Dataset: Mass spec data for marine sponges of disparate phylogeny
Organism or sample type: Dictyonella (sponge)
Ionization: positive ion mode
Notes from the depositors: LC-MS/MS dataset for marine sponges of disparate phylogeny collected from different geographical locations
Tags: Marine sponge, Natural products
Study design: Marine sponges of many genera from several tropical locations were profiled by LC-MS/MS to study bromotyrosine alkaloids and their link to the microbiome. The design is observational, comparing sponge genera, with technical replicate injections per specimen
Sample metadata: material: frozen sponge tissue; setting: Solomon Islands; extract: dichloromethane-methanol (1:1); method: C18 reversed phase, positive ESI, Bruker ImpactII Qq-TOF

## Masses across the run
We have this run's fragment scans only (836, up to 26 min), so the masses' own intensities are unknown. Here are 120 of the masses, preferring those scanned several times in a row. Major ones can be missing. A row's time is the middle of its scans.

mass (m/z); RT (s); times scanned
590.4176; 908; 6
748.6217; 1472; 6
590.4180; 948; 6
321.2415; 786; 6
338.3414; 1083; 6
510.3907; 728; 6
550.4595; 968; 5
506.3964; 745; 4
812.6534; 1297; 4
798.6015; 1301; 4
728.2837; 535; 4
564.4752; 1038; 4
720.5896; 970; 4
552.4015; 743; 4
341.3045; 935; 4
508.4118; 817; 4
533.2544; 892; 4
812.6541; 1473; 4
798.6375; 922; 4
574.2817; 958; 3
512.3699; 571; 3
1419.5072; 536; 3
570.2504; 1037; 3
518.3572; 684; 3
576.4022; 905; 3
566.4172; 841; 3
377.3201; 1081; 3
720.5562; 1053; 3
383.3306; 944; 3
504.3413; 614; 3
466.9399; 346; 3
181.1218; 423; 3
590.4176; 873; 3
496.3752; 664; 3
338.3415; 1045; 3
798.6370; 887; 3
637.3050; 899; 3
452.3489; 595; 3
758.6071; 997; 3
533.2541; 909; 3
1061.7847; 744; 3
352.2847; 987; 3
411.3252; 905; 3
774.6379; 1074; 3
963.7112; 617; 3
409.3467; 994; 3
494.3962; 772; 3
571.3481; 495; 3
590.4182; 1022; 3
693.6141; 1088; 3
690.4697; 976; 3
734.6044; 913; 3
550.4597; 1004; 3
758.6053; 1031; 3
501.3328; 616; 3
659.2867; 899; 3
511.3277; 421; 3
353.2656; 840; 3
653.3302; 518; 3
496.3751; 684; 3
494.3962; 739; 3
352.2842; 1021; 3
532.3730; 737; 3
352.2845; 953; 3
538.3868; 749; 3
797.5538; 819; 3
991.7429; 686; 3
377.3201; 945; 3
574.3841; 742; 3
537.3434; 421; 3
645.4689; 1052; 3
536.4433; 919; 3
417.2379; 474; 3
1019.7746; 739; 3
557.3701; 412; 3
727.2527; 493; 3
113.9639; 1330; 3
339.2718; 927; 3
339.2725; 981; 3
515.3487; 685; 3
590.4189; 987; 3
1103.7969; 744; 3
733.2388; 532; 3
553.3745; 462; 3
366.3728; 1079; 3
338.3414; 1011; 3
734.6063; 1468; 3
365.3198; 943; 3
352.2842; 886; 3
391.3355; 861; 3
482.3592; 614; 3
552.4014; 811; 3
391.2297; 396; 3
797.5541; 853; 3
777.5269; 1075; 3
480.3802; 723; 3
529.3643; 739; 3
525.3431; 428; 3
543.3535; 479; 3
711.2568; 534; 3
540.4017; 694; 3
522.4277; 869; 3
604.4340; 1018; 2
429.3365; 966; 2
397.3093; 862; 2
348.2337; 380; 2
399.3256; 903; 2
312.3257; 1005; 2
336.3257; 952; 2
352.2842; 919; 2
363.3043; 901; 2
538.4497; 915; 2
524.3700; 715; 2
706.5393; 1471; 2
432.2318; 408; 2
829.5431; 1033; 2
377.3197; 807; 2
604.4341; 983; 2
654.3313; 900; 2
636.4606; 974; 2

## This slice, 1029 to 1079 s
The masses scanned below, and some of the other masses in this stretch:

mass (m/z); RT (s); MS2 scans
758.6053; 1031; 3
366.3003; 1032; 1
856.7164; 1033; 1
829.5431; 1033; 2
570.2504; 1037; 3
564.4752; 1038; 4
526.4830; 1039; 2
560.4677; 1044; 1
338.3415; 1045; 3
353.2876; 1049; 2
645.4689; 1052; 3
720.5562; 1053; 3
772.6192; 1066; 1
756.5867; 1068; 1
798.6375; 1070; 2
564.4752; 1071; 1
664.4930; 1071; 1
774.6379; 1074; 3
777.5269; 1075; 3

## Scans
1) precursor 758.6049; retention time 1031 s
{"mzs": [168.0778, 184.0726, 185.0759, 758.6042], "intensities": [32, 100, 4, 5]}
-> Ion formula probably C43H85NO7P+. (p = 0.87). Class: Glycerophospholipids.
Peak formulas, by exact mass:
m/z 758.6042 C43H85NO7P+ (precursor)
m/z 168.0778 C5H15NO3P+

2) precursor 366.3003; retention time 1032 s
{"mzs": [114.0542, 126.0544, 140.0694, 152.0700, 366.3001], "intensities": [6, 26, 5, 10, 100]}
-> Likely CCCCCCCCCCCCCCCC(=O)c1c(O)c(C)n(C)c1O or a close isomer (C22H39NO3, [M+H]+). (p = 0.72). Class: Organooxygen compounds.
Peak formulas, by exact mass:
m/z 366.3001 C22H40NO3+ (precursor)
m/z 152.0700 C8H10NO2+
m/z 140.0694 C7H10NO2+
m/z 126.0544 C6H8NO2+
m/z 114.0542 C5H8NO2+
Possible structures for C22H39NO3 [M+H]+ (probability):
CCCCCCCCCCCCCCCC(=O)c1c(O)c(C)n(C)c1O 0.11
CCCCC(C)CCCCCCCCCCC(O)=C1C(=O)CN(C)C1=O 0.07
CC(C)CCC(C)CCCCCCCCCC(O)=C1C(=O)CN(C)C1=O 0.07
something else 0.75

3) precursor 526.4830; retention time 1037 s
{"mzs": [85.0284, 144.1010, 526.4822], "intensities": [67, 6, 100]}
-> Composition C32H64NO4+; not identified further. (p = 0.99). Class: Fatty Acyls.
Peak formulas, by exact mass:
m/z 526.4822 C32H64NO4+ (precursor)
m/z 144.1010 C7H14NO2+
m/z 85.0284 C4H5O2+

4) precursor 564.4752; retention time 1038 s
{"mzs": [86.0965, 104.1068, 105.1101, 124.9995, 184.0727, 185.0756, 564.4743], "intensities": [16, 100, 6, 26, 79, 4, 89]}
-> Fragments with one fitting formula: 104.1068 C5H14NO+, 86.0965 C5H12N+. Formula candidates: C31H67NO5P+, score 0.14.

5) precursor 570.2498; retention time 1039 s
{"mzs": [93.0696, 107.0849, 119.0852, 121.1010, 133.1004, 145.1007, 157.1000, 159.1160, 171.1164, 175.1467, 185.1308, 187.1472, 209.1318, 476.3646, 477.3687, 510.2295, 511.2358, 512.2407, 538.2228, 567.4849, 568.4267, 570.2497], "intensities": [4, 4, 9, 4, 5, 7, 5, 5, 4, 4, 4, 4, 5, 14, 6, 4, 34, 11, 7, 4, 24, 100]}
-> Losses from the precursor: CH4O to 538.2228, C2H4O2 to 510.2295. Fragments with one fitting formula: 171.1164 C13H15+, 159.1160 C12H15+, 145.1007 C11H13+, 133.1004 C10H13+, 121.1010 C9H13+, 119.0852 C9H11+, 107.0849 C8H11+, 93.0696 C7H9+.

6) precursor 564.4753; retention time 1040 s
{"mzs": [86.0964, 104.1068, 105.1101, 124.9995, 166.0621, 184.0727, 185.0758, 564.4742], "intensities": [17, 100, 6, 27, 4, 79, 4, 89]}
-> Fragments with one fitting formula: 104.1068 C5H14NO+, 86.0964 C5H12N+. Formula candidates: C31H67NO5P+, score 0.14.

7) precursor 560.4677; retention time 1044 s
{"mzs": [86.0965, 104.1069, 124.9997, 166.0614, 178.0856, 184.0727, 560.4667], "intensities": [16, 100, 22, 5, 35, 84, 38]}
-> Fragments with one fitting formula: 104.1069 C5H14NO+, 86.0965 C5H12N+.

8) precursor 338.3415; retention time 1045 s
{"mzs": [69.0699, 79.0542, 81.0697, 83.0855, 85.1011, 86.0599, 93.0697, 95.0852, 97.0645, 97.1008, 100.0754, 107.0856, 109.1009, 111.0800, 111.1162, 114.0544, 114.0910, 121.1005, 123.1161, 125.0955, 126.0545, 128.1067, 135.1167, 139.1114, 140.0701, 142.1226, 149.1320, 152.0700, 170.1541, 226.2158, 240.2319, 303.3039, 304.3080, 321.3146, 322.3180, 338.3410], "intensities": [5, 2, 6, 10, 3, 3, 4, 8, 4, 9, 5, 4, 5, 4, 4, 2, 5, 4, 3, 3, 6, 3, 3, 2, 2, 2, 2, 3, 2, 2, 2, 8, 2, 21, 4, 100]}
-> Likely formula C22H43NO ([M+H]+, ion C22H44NO+). (p = 0.94). Class: Fatty Acyls.
Peak formulas, by exact mass:
m/z 338.3410 C22H44NO+ (precursor)
m/z 321.3146 C22H41O+ (loss of NH3)
m/z 303.3039 C22H39+ (loss of H2O + NH3)
m/z 240.2319 C15H30NO+ (loss of C7H14)
m/z 226.2158 C14H28NO+
m/z 170.1541 C10H20NO+
m/z 149.1320 C11H17+
m/z 142.1226 C8H16NO+
m/z 139.1114 C9H15O+
m/z 135.1167 C10H15+
m/z 128.1067 C7H14NO+
m/z 125.0955 C8H13O+
m/z 123.1161 C9H15+
m/z 121.1005 C9H13+
m/z 114.0910 C6H12NO+
m/z 111.1162 C8H15+
m/z 111.0800 C7H11O+
m/z 109.1009 C8H13+
m/z 107.0856 C8H11+
m/z 100.0754 C5H10NO+
m/z 97.1008 C7H13+
m/z 97.0645 C6H9O+
m/z 95.0852 C7H11+
m/z 93.0697 C7H9+
m/z 86.0599 C4H8NO+
m/z 85.1011 C6H13+
m/z 83.0855 C6H11+
m/z 81.0697 C6H9+
m/z 79.0542 C6H7+
m/z 69.0699 C5H9+

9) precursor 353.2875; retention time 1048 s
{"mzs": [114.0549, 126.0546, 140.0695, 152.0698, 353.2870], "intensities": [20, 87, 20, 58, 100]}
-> Likely formula C21H37NO3 ([M+H]+, ion C21H38NO3+). What was isolated is the M+1 isotope of that ion. (p = 0.82)

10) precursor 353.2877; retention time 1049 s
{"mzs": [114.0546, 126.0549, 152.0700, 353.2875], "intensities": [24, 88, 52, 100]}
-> Likely formula C21H37NO3 ([M+H]+, ion C21H38NO3+). What was isolated is the M+1 isotope of that ion. (p = 0.81)

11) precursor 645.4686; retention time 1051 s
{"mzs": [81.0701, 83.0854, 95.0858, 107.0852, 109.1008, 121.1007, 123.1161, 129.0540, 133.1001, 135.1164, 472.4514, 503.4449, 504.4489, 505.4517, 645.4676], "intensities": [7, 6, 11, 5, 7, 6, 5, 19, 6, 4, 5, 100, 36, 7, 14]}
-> Ion formula probably C37H66NaO7+. (p = 0.52).
Peak formulas, by exact mass:
m/z 645.4676 C37H66NaO7+ (precursor)
m/z 503.4449 C33H59O3+
m/z 135.1164 C10H15+
m/z 133.1001 C10H13+
m/z 129.0540 C6H9O3+
m/z 123.1161 C9H15+
m/z 121.1007 C9H13+
m/z 109.1008 C8H13+
m/z 107.0852 C8H11+
m/z 95.0858 C7H11+
m/z 83.0854 C6H11+
m/z 81.0701 C6H9+

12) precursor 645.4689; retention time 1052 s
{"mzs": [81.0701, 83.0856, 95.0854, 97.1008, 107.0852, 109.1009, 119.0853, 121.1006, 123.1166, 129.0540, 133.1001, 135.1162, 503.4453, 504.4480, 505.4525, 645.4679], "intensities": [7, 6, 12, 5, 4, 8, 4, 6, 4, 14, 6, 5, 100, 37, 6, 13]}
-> Ion formula probably C37H66NaO7+. (p = 0.52).
Peak formulas, by exact mass:
m/z 645.4679 C37H66NaO7+ (precursor)
m/z 503.4453 C33H59O3+
m/z 135.1162 C10H15+
m/z 133.1001 C10H13+
m/z 129.0540 C6H9O3+
m/z 123.1166 C9H15+
m/z 121.1006 C9H13+
m/z 119.0853 C9H11+
m/z 109.1009 C8H13+
m/z 107.0852 C8H11+
m/z 97.1008 C7H13+
m/z 95.0854 C7H11+
m/z 83.0856 C6H11+
m/z 81.0701 C6H9+

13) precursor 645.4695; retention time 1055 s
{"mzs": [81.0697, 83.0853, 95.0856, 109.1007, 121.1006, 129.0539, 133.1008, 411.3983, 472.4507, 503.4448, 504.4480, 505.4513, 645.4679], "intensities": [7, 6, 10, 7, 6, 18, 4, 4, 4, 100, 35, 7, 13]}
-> Ion formula probably C37H66NaO7+. (p = 0.52).
Peak formulas, by exact mass:
m/z 645.4679 C37H66NaO7+ (precursor)
m/z 503.4448 C33H59O3+
m/z 411.3983 C30H51+
m/z 133.1008 C10H13+
m/z 129.0539 C6H9O3+
m/z 121.1006 C9H13+
m/z 109.1007 C8H13+
m/z 95.0856 C7H11+
m/z 83.0853 C6H11+
m/z 81.0697 C6H9+

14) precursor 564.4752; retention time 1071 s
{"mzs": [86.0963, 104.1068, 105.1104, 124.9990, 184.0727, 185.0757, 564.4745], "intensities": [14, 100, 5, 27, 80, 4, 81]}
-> Fragments with one fitting formula: 104.1068 C5H14NO+, 86.0963 C5H12N+. Formula candidates: C31H67NO5P+, score 0.16.

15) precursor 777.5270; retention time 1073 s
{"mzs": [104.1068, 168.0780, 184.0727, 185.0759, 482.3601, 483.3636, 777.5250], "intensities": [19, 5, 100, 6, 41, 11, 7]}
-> Ion formula probably C44H75NO8P+. What was isolated is the M+1 isotope of that ion. (p = 0.51)

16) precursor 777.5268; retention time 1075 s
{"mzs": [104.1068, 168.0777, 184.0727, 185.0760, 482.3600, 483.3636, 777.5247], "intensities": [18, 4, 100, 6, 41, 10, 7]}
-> A weak lead: PC 36:7, C44H74NO8P, [M+H]+. What was isolated is the M+1 isotope of that ion. (p = 0.54)

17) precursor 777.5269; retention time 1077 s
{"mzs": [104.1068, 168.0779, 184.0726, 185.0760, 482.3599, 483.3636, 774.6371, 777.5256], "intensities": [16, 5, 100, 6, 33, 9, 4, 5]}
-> A weak lead: PC 36:7, C44H74NO8P, [M+H]+. What was isolated is the M+1 isotope of that ion. (p = 0.52)

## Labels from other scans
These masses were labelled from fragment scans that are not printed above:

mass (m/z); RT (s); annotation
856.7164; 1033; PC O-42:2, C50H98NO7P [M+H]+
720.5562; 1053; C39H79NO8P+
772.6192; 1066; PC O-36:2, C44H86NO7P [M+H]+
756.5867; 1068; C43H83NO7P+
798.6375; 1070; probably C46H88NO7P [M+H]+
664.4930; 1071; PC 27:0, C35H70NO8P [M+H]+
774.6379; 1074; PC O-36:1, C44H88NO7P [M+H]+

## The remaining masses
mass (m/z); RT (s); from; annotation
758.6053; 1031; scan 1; tentatively C43H85NO7P+
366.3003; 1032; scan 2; likely CCCCCCCCCCCCCCCC(=O)c1c(O)c(C)n(C)c1O or an isomer, C22H39NO3 [M+H]+
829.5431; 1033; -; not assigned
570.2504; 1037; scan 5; not assigned
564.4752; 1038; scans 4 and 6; not assigned
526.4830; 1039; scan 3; C32H64NO4+
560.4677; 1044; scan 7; not assigned
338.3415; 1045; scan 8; probably C22H43NO [M+H]+
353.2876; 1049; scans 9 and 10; perhaps an isotope peak of C21H38NO3+
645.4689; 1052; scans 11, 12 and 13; tentatively C37H66NaO7+
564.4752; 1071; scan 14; not assigned
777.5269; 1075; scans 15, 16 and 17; perhaps an isotope peak of C44H75NO8P+